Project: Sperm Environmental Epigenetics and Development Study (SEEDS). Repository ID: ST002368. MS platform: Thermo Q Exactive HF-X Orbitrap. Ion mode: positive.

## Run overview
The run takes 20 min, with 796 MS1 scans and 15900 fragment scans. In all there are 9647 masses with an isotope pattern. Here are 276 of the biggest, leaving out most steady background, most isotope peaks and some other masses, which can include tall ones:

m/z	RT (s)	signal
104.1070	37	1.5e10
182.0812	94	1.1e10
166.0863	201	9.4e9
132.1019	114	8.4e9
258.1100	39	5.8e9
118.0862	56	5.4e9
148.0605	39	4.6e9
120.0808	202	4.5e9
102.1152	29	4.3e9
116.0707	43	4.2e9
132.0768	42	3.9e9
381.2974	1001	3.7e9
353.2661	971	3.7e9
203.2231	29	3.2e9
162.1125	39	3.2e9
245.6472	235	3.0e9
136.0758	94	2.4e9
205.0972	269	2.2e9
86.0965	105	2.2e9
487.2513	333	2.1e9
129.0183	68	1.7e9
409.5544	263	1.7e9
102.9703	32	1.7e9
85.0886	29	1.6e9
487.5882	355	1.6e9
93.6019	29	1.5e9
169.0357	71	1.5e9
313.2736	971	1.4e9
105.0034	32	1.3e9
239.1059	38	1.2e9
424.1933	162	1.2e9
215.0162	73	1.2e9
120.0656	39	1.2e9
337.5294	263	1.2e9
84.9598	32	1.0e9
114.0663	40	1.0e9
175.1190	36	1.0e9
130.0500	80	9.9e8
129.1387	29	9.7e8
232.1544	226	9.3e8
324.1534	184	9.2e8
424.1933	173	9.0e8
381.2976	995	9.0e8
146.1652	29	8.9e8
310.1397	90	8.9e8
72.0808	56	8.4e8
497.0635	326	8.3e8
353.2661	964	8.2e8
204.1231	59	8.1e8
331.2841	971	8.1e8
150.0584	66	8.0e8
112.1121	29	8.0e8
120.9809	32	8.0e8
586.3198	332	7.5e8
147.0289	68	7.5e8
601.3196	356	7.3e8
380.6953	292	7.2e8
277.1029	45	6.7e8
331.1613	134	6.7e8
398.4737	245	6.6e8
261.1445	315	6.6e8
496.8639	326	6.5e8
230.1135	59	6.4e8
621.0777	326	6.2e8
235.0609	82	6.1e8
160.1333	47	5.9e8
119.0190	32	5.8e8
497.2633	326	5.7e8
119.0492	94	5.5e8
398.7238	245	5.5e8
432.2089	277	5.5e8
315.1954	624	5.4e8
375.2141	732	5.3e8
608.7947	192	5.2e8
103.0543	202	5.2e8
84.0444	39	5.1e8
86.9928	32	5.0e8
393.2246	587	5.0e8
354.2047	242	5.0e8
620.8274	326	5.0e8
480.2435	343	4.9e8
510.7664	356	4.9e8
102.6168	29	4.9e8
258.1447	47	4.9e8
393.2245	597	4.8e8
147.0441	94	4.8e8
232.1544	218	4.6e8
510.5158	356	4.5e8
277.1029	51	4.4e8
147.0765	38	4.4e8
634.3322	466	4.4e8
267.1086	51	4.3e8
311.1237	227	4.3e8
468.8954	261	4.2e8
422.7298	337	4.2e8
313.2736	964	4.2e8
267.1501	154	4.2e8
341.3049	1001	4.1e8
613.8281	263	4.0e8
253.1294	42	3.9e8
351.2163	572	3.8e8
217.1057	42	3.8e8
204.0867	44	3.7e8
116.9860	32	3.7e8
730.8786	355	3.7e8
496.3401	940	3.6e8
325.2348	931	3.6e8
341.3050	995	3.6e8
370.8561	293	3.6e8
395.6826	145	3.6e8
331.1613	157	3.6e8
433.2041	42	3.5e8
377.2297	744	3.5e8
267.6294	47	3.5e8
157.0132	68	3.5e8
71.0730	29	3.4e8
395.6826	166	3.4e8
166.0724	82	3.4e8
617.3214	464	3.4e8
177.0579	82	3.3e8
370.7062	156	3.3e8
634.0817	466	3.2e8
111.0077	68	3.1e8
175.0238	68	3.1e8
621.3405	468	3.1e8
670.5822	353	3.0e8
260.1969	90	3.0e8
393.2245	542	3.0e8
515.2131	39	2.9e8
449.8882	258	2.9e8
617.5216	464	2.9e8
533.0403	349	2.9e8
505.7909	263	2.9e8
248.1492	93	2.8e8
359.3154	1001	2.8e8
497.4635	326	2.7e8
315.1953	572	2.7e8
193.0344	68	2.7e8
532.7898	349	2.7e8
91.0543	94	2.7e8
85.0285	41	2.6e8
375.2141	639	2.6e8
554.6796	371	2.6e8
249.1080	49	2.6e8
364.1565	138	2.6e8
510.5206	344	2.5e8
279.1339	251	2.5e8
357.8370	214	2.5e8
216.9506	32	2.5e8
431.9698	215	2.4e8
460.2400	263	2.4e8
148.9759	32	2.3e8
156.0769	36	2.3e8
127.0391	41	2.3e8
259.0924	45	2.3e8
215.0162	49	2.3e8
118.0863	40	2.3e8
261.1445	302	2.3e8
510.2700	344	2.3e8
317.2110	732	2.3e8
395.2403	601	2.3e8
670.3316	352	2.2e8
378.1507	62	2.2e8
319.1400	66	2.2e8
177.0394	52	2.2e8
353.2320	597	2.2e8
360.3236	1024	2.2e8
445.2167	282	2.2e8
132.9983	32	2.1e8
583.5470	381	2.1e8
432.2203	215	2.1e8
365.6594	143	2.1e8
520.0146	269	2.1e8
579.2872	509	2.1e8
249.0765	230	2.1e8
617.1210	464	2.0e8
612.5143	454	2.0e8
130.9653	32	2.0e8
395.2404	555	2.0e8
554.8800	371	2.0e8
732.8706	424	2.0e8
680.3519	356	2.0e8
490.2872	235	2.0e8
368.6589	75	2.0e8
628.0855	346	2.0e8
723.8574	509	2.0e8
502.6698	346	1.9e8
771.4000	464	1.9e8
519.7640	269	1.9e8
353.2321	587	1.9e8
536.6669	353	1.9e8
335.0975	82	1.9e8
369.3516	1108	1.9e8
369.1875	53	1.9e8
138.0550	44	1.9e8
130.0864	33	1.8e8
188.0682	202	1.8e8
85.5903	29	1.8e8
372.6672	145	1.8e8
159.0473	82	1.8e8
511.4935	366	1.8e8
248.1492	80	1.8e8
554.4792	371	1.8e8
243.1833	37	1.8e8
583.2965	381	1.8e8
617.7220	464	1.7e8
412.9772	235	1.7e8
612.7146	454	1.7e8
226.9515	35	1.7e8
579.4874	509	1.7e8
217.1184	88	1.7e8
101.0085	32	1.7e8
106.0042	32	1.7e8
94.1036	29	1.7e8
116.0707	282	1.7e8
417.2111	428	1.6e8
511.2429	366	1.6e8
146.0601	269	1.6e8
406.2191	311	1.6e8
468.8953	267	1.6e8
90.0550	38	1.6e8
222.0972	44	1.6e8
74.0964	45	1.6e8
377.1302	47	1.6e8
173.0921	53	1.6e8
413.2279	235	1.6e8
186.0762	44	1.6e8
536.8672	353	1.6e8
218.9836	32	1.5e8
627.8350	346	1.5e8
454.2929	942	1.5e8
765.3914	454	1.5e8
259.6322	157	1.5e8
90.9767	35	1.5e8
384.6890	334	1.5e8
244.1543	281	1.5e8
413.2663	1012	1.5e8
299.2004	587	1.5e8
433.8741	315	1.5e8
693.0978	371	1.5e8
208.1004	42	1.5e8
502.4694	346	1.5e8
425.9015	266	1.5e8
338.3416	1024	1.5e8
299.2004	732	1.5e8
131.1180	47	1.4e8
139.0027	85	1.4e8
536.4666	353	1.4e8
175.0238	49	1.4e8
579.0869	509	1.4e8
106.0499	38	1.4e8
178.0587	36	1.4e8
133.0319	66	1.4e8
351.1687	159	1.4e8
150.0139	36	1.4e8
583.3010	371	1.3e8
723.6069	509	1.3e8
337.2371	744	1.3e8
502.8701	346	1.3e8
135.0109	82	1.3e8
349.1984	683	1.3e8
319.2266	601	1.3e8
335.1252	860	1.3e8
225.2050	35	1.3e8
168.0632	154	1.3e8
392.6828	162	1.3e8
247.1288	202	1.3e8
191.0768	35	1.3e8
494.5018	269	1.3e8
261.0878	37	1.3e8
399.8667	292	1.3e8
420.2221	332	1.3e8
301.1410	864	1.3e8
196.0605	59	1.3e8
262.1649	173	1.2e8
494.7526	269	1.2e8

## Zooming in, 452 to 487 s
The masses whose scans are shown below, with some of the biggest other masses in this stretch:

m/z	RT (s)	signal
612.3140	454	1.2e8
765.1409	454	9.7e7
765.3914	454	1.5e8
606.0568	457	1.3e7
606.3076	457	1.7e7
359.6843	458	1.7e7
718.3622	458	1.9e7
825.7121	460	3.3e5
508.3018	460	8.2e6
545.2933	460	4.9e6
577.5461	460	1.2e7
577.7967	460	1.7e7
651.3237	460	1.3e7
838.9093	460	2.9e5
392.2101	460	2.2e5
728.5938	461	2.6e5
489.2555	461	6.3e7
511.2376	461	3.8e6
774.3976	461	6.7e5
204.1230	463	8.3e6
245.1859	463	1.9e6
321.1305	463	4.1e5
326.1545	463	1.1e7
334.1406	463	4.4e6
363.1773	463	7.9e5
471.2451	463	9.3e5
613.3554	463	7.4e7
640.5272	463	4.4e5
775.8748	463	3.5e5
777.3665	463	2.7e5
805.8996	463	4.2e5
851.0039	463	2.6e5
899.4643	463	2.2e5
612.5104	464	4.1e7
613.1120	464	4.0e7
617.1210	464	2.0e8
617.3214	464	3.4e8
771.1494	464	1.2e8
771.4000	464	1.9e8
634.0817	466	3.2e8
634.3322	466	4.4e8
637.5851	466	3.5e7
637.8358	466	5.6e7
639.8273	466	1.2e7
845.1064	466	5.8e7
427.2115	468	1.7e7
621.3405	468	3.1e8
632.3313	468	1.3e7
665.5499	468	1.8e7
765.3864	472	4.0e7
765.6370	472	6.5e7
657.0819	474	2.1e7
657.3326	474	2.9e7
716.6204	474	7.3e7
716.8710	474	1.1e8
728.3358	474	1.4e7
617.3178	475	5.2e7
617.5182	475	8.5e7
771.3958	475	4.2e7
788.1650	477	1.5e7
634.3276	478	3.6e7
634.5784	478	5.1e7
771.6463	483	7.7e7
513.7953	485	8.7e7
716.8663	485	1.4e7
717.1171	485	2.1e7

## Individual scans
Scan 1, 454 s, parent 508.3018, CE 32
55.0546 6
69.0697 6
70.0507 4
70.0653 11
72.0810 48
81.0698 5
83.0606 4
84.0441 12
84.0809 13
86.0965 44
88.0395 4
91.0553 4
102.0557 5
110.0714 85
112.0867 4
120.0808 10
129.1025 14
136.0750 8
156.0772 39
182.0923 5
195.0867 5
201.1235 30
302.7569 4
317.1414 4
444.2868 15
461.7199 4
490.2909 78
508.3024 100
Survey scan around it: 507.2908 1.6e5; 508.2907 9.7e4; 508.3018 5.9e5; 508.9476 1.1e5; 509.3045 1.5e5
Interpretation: Tentative composition C26H42N3O7+. Estimated probability 0.75.
Annotated peaks: 508.3024 = precursor | 490.2909 = C26H40N3O6+ loss of H2O | 444.2868 = C25H38N3O4+ loss of CH2O2 + H2O | 201.1235 = C9H17N2O3+ | 195.0867 = C7H15O6+ | 182.0923 = C8H12N3O2+ | 156.0772 = C6H10N3O2+ | 136.0750 = C8H10NO+ | 129.1025 = C6H13N2O+ | 120.0808 = C8H10N+ | 112.0867 = C5H10N3+ | 110.0714 = C5H8N3+ | 102.0557 = C4H8NO2+ | 91.0553 = C7H7+ | 88.0395 = C3H6NO2+ | 86.0965 = C5H12N+ | 84.0809 = C5H10N+ | 84.0441 = C4H6NO+ | 83.0606 = C4H7N2+ | 81.0698 = C6H9+ | 72.0810 = C4H10N+ | 70.0653 = C4H8N+ | 69.0697 = C5H9+ | 55.0546 = C4H7+

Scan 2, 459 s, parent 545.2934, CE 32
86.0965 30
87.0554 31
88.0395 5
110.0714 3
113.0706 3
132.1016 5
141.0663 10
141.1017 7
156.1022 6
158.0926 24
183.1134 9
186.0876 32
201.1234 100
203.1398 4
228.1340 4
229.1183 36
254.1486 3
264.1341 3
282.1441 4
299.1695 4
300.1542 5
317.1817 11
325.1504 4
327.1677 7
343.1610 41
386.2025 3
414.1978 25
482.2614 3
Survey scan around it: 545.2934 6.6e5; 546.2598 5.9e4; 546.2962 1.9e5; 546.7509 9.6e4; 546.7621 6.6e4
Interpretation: C23H41N6O9+; most likely C23H40N6O9 as [M+H]+. No structure assigned. Estimated probability 0.99.
Annotated peaks: 414.1978 = C17H28N5O7+ | 343.1610 = C14H23N4O6+ | 317.1817 = C13H25N4O5+ | 229.1183 = C10H17N2O4+ | 228.1340 = C10H18N3O3+ | 203.1398 = C9H19N2O3+ | 201.1234 = C9H17N2O3+ | 186.0876 = C7H12N3O3+ | 183.1134 = C9H15N2O2+ | 158.0926 = C6H12N3O2+ | 156.1022 = C8H14NO2+ | 141.1017 = C7H13N2O+ | 141.0663 = C6H9N2O2+ | 132.1016 = C6H14NO2+ | 88.0395 = C3H6NO2+ | 87.0554 = C3H7N2O+ | 86.0965 = C5H12N+

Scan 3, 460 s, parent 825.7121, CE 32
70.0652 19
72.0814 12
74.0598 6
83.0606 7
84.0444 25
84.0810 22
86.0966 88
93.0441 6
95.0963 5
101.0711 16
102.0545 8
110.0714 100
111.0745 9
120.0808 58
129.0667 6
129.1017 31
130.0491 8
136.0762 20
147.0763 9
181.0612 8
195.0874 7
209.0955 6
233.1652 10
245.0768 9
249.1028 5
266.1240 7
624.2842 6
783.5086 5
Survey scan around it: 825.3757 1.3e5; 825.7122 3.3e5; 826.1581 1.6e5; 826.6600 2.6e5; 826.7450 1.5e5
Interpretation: By mass alone: 147.0763 C5H11N2O3+, 136.0762 C8H10NO+, 120.0808 C8H10N+, 110.0714 C5H8N3+, 102.0545 C4H8NO2+, 101.0711 C4H9N2O+, 86.0966 C5H12N+, 84.0810 C5H10N+, 84.0444 C4H6NO+, 83.0606 C4H7N2+, 74.0598 C3H8NO+, 72.0814 C4H10N+, 70.0652 C4H8N+. Possible markers: 136.0762 (tyrosine immonium), 120.0808 (phenylalanine immonium), 110.0714 (histidine immonium). The spectrum may be mixed.

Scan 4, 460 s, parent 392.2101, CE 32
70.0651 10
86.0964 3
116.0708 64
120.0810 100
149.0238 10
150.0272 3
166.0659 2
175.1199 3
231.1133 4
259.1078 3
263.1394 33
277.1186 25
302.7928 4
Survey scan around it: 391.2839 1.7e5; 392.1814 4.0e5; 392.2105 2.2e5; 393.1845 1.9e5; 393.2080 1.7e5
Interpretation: Formula candidates: C20H31N3O3P+ 0.30; C21H31ClN3O2+ 0.09. By mass alone: 120.0810 C8H10N+, 116.0708 C5H10NO2+, 70.0651 C4H8N+. Possible markers: 120.0810 (phenylalanine immonium). The spectrum may be mixed.

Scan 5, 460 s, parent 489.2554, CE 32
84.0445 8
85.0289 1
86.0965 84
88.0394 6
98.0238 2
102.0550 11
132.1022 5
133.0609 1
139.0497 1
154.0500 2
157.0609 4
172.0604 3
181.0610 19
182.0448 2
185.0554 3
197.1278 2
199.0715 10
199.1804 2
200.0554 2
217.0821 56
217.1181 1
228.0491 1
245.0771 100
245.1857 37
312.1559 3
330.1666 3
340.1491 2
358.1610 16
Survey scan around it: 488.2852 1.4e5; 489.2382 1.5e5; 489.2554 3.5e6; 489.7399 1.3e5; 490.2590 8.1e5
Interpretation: C21H37N4O9+; most likely C21H36N4O9 as [M+H]+. No structure assigned. Estimated probability 1.00. Likely class: Polypeptides.
Annotated peaks: 358.1610 = C15H24N3O7+ | 245.1857 = C12H25N2O3+ | 245.0771 = C9H13N2O6+ | 217.0821 = C8H13N2O5+ | 199.0715 = C8H11N2O4+ | 181.0610 = C8H9N2O3+ | 132.1022 = C6H14NO2+ | 102.0550 = C4H8NO2+ | 88.0394 = C3H6NO2+ | 86.0965 = C5H12N+ | 84.0445 = C4H6NO+

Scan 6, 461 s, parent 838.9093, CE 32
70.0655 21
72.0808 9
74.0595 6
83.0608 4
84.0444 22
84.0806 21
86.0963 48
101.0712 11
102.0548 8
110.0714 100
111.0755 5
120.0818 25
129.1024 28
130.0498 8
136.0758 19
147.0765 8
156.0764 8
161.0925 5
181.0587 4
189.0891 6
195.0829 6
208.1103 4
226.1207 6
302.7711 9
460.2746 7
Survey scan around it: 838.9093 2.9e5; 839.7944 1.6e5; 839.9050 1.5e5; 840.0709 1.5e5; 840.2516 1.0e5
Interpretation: By mass alone: 156.0764 C6H10N3O2+, 147.0765 C5H11N2O3+, 136.0758 C8H10NO+, 130.0498 C5H8NO3+, 129.1024 C6H13N2O+, 110.0714 C5H8N3+, 102.0548 C4H8NO2+, 101.0712 C4H9N2O+, 86.0963 C5H12N+, 84.0806 C5H10N+, 84.0444 C4H6NO+, 72.0808 C4H10N+, 70.0655 C4H8N+. Possible markers: 136.0758 (tyrosine immonium), 110.0714 (histidine immonium), 86.0963 (leucine or isoleucine immonium). The spectrum may be mixed.

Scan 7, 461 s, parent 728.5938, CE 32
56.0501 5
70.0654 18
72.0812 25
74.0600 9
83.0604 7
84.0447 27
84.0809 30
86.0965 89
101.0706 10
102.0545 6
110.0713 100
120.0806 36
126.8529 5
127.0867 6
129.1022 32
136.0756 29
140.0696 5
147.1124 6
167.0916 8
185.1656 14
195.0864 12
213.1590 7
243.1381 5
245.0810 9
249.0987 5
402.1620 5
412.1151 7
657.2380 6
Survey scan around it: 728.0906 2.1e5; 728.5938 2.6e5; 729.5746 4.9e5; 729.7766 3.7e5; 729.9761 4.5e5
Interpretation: Formula candidates: C44H78N3O5+ 0.19. By mass alone: 167.0916 C6H15O5+, 147.1124 C6H15N2O2+, 136.0756 C8H10NO+, 129.1022 C6H13N2O+, 127.0867 C6H11N2O+, 120.0806 C8H10N+, 110.0713 C5H8N3+, 102.0545 C4H8NO2+, 101.0706 C4H9N2O+, 86.0965 C5H12N+, 84.0809 C5H10N+, 84.0447 C4H6NO+, 83.0604 C4H7N2+, 74.0600 C3H8NO+, 72.0812 C4H10N+, 70.0654 C4H8N+, 56.0501 C3H6N+. Possible markers: 136.0756 (tyrosine immonium), 120.0806 (phenylalanine immonium), 110.0713 (histidine immonium). The spectrum may be mixed.

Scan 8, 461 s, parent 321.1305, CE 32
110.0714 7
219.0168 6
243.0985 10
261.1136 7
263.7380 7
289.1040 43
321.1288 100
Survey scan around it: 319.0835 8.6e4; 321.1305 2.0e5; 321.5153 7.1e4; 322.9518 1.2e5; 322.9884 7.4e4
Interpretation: Formula candidates: C13H17N6O4+ 0.42. Precursor loses CH4O to 289.1040. By mass alone: 110.0714 C5H8N3+. Possible markers: 110.0714 (histidine immonium).

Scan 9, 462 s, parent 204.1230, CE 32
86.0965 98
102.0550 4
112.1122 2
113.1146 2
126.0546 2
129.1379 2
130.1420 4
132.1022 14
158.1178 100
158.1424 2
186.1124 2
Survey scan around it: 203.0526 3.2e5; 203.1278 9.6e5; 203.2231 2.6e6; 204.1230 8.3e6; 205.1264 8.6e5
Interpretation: Composition C9H18NO4+; not identified further. Estimated probability 1.00. Likely class: Carboxylic acids and derivatives.
Annotated peaks: 158.1178 = C8H16NO2+ loss of CH2O2 | 132.1022 = C6H14NO2+ loss of C3H4O2 | 86.0965 = C5H12N+

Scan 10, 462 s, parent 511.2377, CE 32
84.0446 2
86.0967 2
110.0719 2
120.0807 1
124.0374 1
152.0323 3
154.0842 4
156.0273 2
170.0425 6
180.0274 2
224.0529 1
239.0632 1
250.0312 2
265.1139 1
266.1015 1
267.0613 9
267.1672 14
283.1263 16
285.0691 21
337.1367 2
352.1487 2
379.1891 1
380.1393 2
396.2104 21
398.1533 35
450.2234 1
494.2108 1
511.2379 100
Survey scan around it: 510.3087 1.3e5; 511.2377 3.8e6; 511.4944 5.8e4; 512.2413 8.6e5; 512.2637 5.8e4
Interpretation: Appears at about the same time as scan 5, and together they fit one molecule, C21H36N4O9, as [M+H]+ there and [M+Na]+ here. So this ion is probably C21H36N4NaO9+.
Annotated peaks: 511.2379 = precursor | 398.1533 = C15H25N3NaO8+ | 396.2104 = C17H31N3NaO6+ | 352.1487 = C14H23N3NaO6+ | 285.0691 = C9H14N2NaO7+ | 283.1263 = C11H20N2NaO5+ | 267.0613 = C11H11N2O6+ | 250.0312 = C6H8N3O8+ | 180.0274 = C6H7NNaO4+ | 170.0425 = C5H9NNaO4+ | 156.0273 = C4H7NNaO4+ | 154.0842 = C6H13NNaO2+ | 152.0323 = C5H7NNaO3+ | 110.0719 = C5H8N3+ | 86.0967 = C5H12N+ | 84.0446 = C4H6NO+

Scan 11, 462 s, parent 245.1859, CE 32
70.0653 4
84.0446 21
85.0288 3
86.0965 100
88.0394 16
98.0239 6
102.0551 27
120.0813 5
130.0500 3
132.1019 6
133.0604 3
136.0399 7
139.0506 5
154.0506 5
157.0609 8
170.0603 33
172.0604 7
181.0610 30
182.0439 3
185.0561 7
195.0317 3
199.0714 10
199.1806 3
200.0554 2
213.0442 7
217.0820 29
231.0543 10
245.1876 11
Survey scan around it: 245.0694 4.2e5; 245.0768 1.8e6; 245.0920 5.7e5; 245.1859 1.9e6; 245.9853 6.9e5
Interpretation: Elutes with scan 5, which has this ion among its fragments, so it may be a piece formed before the scan. From this scan alone: Composition C12H25N2O3+; not identified further. Estimated probability 0.97. Likely class: Carboxylic acids and derivatives.
Annotated peaks: 245.1876 = precursor | 132.1019 = C6H14NO2+ | 120.0813 = C8H10N+ | 102.0551 = C4H8NO2+ | 98.0239 = C4H4NO2+ | 88.0394 = C3H6NO2+ | 86.0965 = C5H12N+ | 84.0446 = C4H6NO+ | 70.0653 = C4H8N+
Candidates for C12H24N2O3 [M+H]+, with the chance of each: Leucylleucine, CC(C)CC(N)C(=O)NC(CC(C)C)C(=O)O, p=0.10 | H-Leu-Ile-OH, CCC(C)C(NC(=O)C(N)CC(C)C)C(=O)O, p=0.07 | other, p=0.83

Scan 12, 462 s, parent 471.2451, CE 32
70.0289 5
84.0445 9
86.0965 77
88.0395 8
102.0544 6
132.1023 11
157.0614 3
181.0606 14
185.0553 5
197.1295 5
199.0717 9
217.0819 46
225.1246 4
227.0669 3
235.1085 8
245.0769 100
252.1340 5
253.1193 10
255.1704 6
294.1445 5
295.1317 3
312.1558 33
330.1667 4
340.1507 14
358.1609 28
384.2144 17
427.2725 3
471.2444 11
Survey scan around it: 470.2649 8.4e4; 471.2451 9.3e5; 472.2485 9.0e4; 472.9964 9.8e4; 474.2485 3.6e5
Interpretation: Appears at about the same time as scan 5, and the two masses fit one molecule, C21H36N4O9, as [M+H]+ there and [M+H-H2O]+ here. That would make the ion C21H35N4O8+.
Annotated peaks: 471.2444 = precursor | 358.1609 = C15H24N3O7+ | 340.1507 = C15H22N3O6+ | 330.1667 = C14H24N3O6+ | 312.1558 = C14H22N3O5+ | 294.1445 = C14H20N3O4+ | 255.1704 = C13H23N2O3+ | 253.1193 = C12H17N2O4+ | 252.1340 = C12H18N3O3+ | 245.0769 = C9H13N2O6+ | 235.1085 = C12H15N2O3+ | 217.0819 = C8H13N2O5+ | 199.0717 = C8H11N2O4+ | 197.1295 = C10H17N2O2+ | 185.0553 = C7H9N2O4+ | 181.0606 = C8H9N2O3+ | 132.1023 = C6H14NO2+ | 102.0544 = C4H8NO2+ | 88.0395 = C3H6NO2+ | 86.0965 = C5H12N+ | 84.0445 = C4H6NO+ | 70.0289 = C3H4NO+

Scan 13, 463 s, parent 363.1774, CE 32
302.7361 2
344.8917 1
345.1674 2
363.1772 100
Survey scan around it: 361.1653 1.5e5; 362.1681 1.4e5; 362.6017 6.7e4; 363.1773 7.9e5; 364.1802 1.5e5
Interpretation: Tentative composition C18H28NaO6+.

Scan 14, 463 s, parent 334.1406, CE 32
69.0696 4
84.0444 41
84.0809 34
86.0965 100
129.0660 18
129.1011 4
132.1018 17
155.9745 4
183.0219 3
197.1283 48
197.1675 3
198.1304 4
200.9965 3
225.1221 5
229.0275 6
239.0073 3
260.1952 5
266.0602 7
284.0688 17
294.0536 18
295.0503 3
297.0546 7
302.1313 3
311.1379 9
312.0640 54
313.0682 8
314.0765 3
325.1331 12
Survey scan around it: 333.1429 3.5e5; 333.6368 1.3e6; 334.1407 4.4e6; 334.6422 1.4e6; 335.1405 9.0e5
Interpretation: By mass alone: 132.1018 C6H14NO2+, 129.0660 C5H9N2O2+, 86.0965 C5H12N+, 84.0809 C5H10N+, 84.0444 C4H6NO+. Possible markers: 86.0965 (leucine or isoleucine immonium), 84.0809 (lysine or pipecolate immonium), 84.0444 (glutamate or glutamine fragment).

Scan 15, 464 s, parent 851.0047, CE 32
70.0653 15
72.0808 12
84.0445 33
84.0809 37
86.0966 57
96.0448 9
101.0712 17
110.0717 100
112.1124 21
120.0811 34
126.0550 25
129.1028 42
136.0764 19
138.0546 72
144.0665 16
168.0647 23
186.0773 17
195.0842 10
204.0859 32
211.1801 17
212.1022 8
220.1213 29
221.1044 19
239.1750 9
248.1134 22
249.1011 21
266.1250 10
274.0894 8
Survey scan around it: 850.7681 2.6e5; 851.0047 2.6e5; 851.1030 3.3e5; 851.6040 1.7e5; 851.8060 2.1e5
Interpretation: By mass alone: 136.0764 C8H10NO+, 129.1028 C6H13N2O+, 126.0550 C6H8NO2+, 120.0811 C8H10N+, 112.1124 C7H14N+, 110.0717 C5H8N3+, 101.0712 C4H9N2O+, 96.0448 C5H6NO+, 86.0966 C5H12N+, 84.0809 C5H10N+, 84.0445 C4H6NO+, 72.0808 C4H10N+, 70.0653 C4H8N+. Possible markers: 136.0764 (tyrosine immonium), 120.0811 (phenylalanine immonium), 110.0717 (histidine immonium). The spectrum may be mixed.

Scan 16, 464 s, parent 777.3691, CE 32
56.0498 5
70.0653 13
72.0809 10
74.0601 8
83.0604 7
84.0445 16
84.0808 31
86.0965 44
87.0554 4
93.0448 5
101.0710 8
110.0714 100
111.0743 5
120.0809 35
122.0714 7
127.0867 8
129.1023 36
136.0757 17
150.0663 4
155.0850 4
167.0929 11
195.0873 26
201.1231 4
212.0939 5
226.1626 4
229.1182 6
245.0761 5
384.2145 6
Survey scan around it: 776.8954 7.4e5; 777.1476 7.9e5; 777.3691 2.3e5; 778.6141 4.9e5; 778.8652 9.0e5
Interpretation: By mass alone: 167.0929 C7H11N4O+, 136.0757 C8H10NO+, 129.1023 C6H13N2O+, 127.0867 C6H11N2O+, 122.0714 C6H8N3+, 120.0809 C8H10N+, 110.0714 C5H8N3+, 101.0710 C4H9N2O+, 86.0965 C5H12N+, 84.0808 C5H10N+, 84.0445 C4H6NO+, 83.0604 C4H7N2+, 74.0601 C3H8NO+, 72.0809 C4H10N+, 70.0653 C4H8N+. Possible markers: 136.0757 (tyrosine immonium), 120.0809 (phenylalanine immonium), 110.0714 (histidine immonium). The spectrum may be mixed.

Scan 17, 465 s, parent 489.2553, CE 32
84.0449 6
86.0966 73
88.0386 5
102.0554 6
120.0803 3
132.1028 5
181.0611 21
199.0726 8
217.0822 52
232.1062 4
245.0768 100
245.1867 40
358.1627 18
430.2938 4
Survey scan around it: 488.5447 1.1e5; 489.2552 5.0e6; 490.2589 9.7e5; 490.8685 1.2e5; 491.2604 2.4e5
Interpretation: C21H37N4O9+; most likely C21H36N4O9 as [M+H]+. No structure assigned. Estimated probability 1.00. Likely class: Polypeptides.
Annotated peaks: 245.1867 = C12H25N2O3+ | 245.0768 = C9H13N2O6+ | 217.0822 = C8H13N2O5+ | 181.0611 = C8H9N2O3+ | 132.1028 = C6H14NO2+ | 102.0554 = C4H8NO2+ | 88.0386 = C3H6NO2+ | 86.0966 = C5H12N+ | 84.0449 = C4H6NO+

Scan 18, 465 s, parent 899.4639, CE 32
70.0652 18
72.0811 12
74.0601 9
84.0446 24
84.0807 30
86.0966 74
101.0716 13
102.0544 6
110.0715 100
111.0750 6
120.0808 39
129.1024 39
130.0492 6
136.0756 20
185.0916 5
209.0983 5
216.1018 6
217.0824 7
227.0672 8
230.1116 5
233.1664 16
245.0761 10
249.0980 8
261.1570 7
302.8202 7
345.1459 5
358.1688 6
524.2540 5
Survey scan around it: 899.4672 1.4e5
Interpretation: By mass alone: 136.0756 C8H10NO+, 129.1024 C6H13N2O+, 120.0808 C8H10N+, 110.0715 C5H8N3+, 101.0716 C4H9N2O+, 86.0966 C5H12N+, 84.0807 C5H10N+, 84.0446 C4H6NO+, 74.0601 C3H8NO+, 72.0811 C4H10N+, 70.0652 C4H8N+. Possible markers: 136.0756 (tyrosine immonium), 120.0808 (phenylalanine immonium), 110.0715 (histidine immonium).

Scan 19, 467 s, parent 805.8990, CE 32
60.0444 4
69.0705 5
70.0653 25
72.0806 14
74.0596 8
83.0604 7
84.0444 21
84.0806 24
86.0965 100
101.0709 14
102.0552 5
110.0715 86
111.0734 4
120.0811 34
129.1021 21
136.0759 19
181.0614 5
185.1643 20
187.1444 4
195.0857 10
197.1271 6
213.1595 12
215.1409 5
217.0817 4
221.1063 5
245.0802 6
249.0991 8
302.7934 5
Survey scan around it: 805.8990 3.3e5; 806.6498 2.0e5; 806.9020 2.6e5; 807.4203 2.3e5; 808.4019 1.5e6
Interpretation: By mass alone: 136.0759 C8H10NO+, 129.1021 C6H13N2O+, 120.0811 C8H10N+, 110.0715 C5H8N3+, 102.0552 C4H8NO2+, 101.0709 C4H9N2O+, 86.0965 C5H12N+, 84.0806 C5H10N+, 84.0444 C4H6NO+, 83.0604 C4H7N2+, 74.0596 C3H8NO+, 72.0806 C4H10N+, 70.0653 C4H8N+. Possible markers: 136.0759 (tyrosine immonium), 120.0811 (phenylalanine immonium), 110.0715 (histidine immonium).

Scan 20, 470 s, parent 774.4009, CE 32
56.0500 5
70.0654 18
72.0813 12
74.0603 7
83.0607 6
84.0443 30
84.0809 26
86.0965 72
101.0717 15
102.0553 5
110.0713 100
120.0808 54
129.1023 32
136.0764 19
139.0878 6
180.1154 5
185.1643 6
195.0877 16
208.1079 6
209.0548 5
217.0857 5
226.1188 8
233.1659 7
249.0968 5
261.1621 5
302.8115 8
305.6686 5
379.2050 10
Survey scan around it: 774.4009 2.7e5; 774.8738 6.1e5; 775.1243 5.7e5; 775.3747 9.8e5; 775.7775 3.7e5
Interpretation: By mass alone: 136.0764 C8H10NO+, 129.1023 C6H13N2O+, 120.0808 C8H10N+, 110.0713 C5H8N3+, 86.0965 C5H12N+, 84.0809 C5H10N+, 84.0443 C4H6NO+, 83.0607 C4H7N2+, 74.0603 C3H8NO+, 72.0813 C4H10N+, 70.0654 C4H8N+, 56.0500 C3H6N+. Possible markers: 136.0764 (tyrosine immonium), 120.0808 (phenylalanine immonium), 110.0713 (histidine immonium). The spectrum may be mixed.

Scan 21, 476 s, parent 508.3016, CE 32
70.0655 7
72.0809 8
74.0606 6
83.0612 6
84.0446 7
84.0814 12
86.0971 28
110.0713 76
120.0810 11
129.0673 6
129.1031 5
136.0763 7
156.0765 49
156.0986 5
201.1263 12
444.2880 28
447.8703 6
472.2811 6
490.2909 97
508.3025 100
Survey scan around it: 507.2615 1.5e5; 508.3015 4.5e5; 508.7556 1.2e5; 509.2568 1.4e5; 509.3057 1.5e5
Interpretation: Tentative composition C26H42N3O7+. Estimated probability 0.75.
Annotated peaks: 508.3025 = precursor | 490.2909 = C26H40N3O6+ loss of H2O | 472.2811 = C26H38N3O5+ loss of 2 H2O | 201.1263 = C12H15N3+• | 156.0765 = C6H10N3O2+ | 136.0763 = C8H10NO+ | 129.1031 = C6H13N2O+ | 120.0810 = C8H10N+ | 110.0713 = C5H8N3+ | 86.0971 = C5H12N+ | 84.0814 = C5H10N+ | 84.0446 = C4H6NO+ | 83.0612 = C4H7N2+ | 74.0606 = C3H8NO+ | 72.0809 = C4H10N+ | 70.0655 = C4H8N+

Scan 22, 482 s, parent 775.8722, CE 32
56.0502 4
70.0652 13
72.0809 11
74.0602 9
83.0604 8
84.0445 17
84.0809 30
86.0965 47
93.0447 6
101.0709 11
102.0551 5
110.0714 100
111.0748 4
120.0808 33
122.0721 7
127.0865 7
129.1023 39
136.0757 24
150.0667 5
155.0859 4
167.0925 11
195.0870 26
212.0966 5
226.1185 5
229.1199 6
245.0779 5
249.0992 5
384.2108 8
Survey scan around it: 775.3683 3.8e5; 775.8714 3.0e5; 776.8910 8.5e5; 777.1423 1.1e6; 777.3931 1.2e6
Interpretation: By mass alone: 167.0925 C7H11N4O+, 136.0757 C8H10NO+, 129.1023 C6H13N2O+, 127.0865 C6H11N2O+, 120.0808 C8H10N+, 110.0714 C5H8N3+, 101.0709 C4H9N2O+, 93.0447 C5H5N2+, 86.0965 C5H12N+, 84.0809 C5H10N+, 84.0445 C4H6NO+, 83.0604 C4H7N2+, 74.0602 C3H8NO+, 72.0809 C4H10N+, 70.0652 C4H8N+. Possible markers: 136.0757 (tyrosine immonium), 120.0808 (phenylalanine immonium), 110.0714 (histidine immonium). The spectrum may be mixed.

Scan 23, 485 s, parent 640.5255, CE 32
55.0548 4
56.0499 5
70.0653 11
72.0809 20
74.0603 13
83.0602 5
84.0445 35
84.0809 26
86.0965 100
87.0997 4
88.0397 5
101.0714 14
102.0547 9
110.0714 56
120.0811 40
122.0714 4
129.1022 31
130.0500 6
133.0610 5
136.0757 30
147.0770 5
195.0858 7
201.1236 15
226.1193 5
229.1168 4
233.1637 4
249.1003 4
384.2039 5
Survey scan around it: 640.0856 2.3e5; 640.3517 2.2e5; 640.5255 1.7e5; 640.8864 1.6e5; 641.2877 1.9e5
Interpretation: Formula candidates: C36H70N3O6+ 0.19. By mass alone: 147.0770 C5H11N2O3+, 136.0757 C8H10NO+, 130.0500 C5H8NO3+, 129.1022 C6H13N2O+, 120.0811 C8H10N+, 110.0714 C5H8N3+, 102.0547 C4H8NO2+, 101.0714 C4H9N2O+, 88.0397 C3H6NO2+, 86.0965 C5H12N+, 84.0809 C5H10N+, 84.0445 C4H6NO+, 74.0603 C3H8NO+, 72.0809 C4H10N+, 70.0653 C4H8N+. Possible markers: 136.0757 (tyrosine immonium), 120.0811 (phenylalanine immonium), 110.0714 (histidine immonium). The spectrum may be mixed.

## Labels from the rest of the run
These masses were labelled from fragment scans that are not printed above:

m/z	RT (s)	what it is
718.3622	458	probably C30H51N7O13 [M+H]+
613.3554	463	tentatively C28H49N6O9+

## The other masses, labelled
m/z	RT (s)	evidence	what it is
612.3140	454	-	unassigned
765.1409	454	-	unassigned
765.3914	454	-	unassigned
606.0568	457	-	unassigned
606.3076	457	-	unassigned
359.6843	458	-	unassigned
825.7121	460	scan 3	unassigned
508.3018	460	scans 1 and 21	tentatively C26H42N3O7+
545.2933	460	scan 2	probably C23H40N6O9 [M+H]+
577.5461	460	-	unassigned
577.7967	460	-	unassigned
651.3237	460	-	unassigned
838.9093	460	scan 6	unassigned
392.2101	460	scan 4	unassigned
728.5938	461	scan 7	unassigned
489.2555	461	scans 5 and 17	probably C21H36N4O9 [M+H]+
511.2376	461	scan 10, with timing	probably [M+Na]+ of the molecule that gives 489.2555 (C21H36N4O9)
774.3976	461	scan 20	unassigned
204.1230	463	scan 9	C9H18NO4+
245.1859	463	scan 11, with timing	C12H25N2O3+, probably an in-source fragment of the molecule that gives 489.2555 (C21H36N4O9)
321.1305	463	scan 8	unassigned
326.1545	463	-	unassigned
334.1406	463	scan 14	unassigned
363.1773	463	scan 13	tentatively C18H28NaO6+
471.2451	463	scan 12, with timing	probably [M+H-H2O]+ of the molecule that gives 489.2555 (C21H36N4O9)
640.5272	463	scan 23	unassigned
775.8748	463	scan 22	unassigned
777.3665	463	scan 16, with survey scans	probably an isotope peak of 776.8672
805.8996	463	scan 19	unassigned
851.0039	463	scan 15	unassigned
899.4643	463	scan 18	unassigned
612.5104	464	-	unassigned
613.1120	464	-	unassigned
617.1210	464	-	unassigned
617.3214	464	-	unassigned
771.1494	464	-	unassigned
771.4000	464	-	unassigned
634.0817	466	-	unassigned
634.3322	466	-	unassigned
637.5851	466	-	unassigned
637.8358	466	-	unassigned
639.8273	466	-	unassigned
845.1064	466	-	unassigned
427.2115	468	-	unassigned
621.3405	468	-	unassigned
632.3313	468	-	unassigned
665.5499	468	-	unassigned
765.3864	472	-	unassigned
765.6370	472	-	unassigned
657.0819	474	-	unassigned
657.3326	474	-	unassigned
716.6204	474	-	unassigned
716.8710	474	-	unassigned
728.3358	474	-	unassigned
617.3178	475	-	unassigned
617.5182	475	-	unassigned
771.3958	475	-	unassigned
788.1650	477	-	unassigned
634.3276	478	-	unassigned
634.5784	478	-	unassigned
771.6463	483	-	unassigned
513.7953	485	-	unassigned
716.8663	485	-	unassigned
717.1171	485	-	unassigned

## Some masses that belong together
- At 461 s, 4 masses probably come from one molecule, C21H36N4O9: 489.2555 [M+H]+, 511.2376 [M+Na]+, 471.2451 [M+H-H2O]+ and 245.1859 fragment.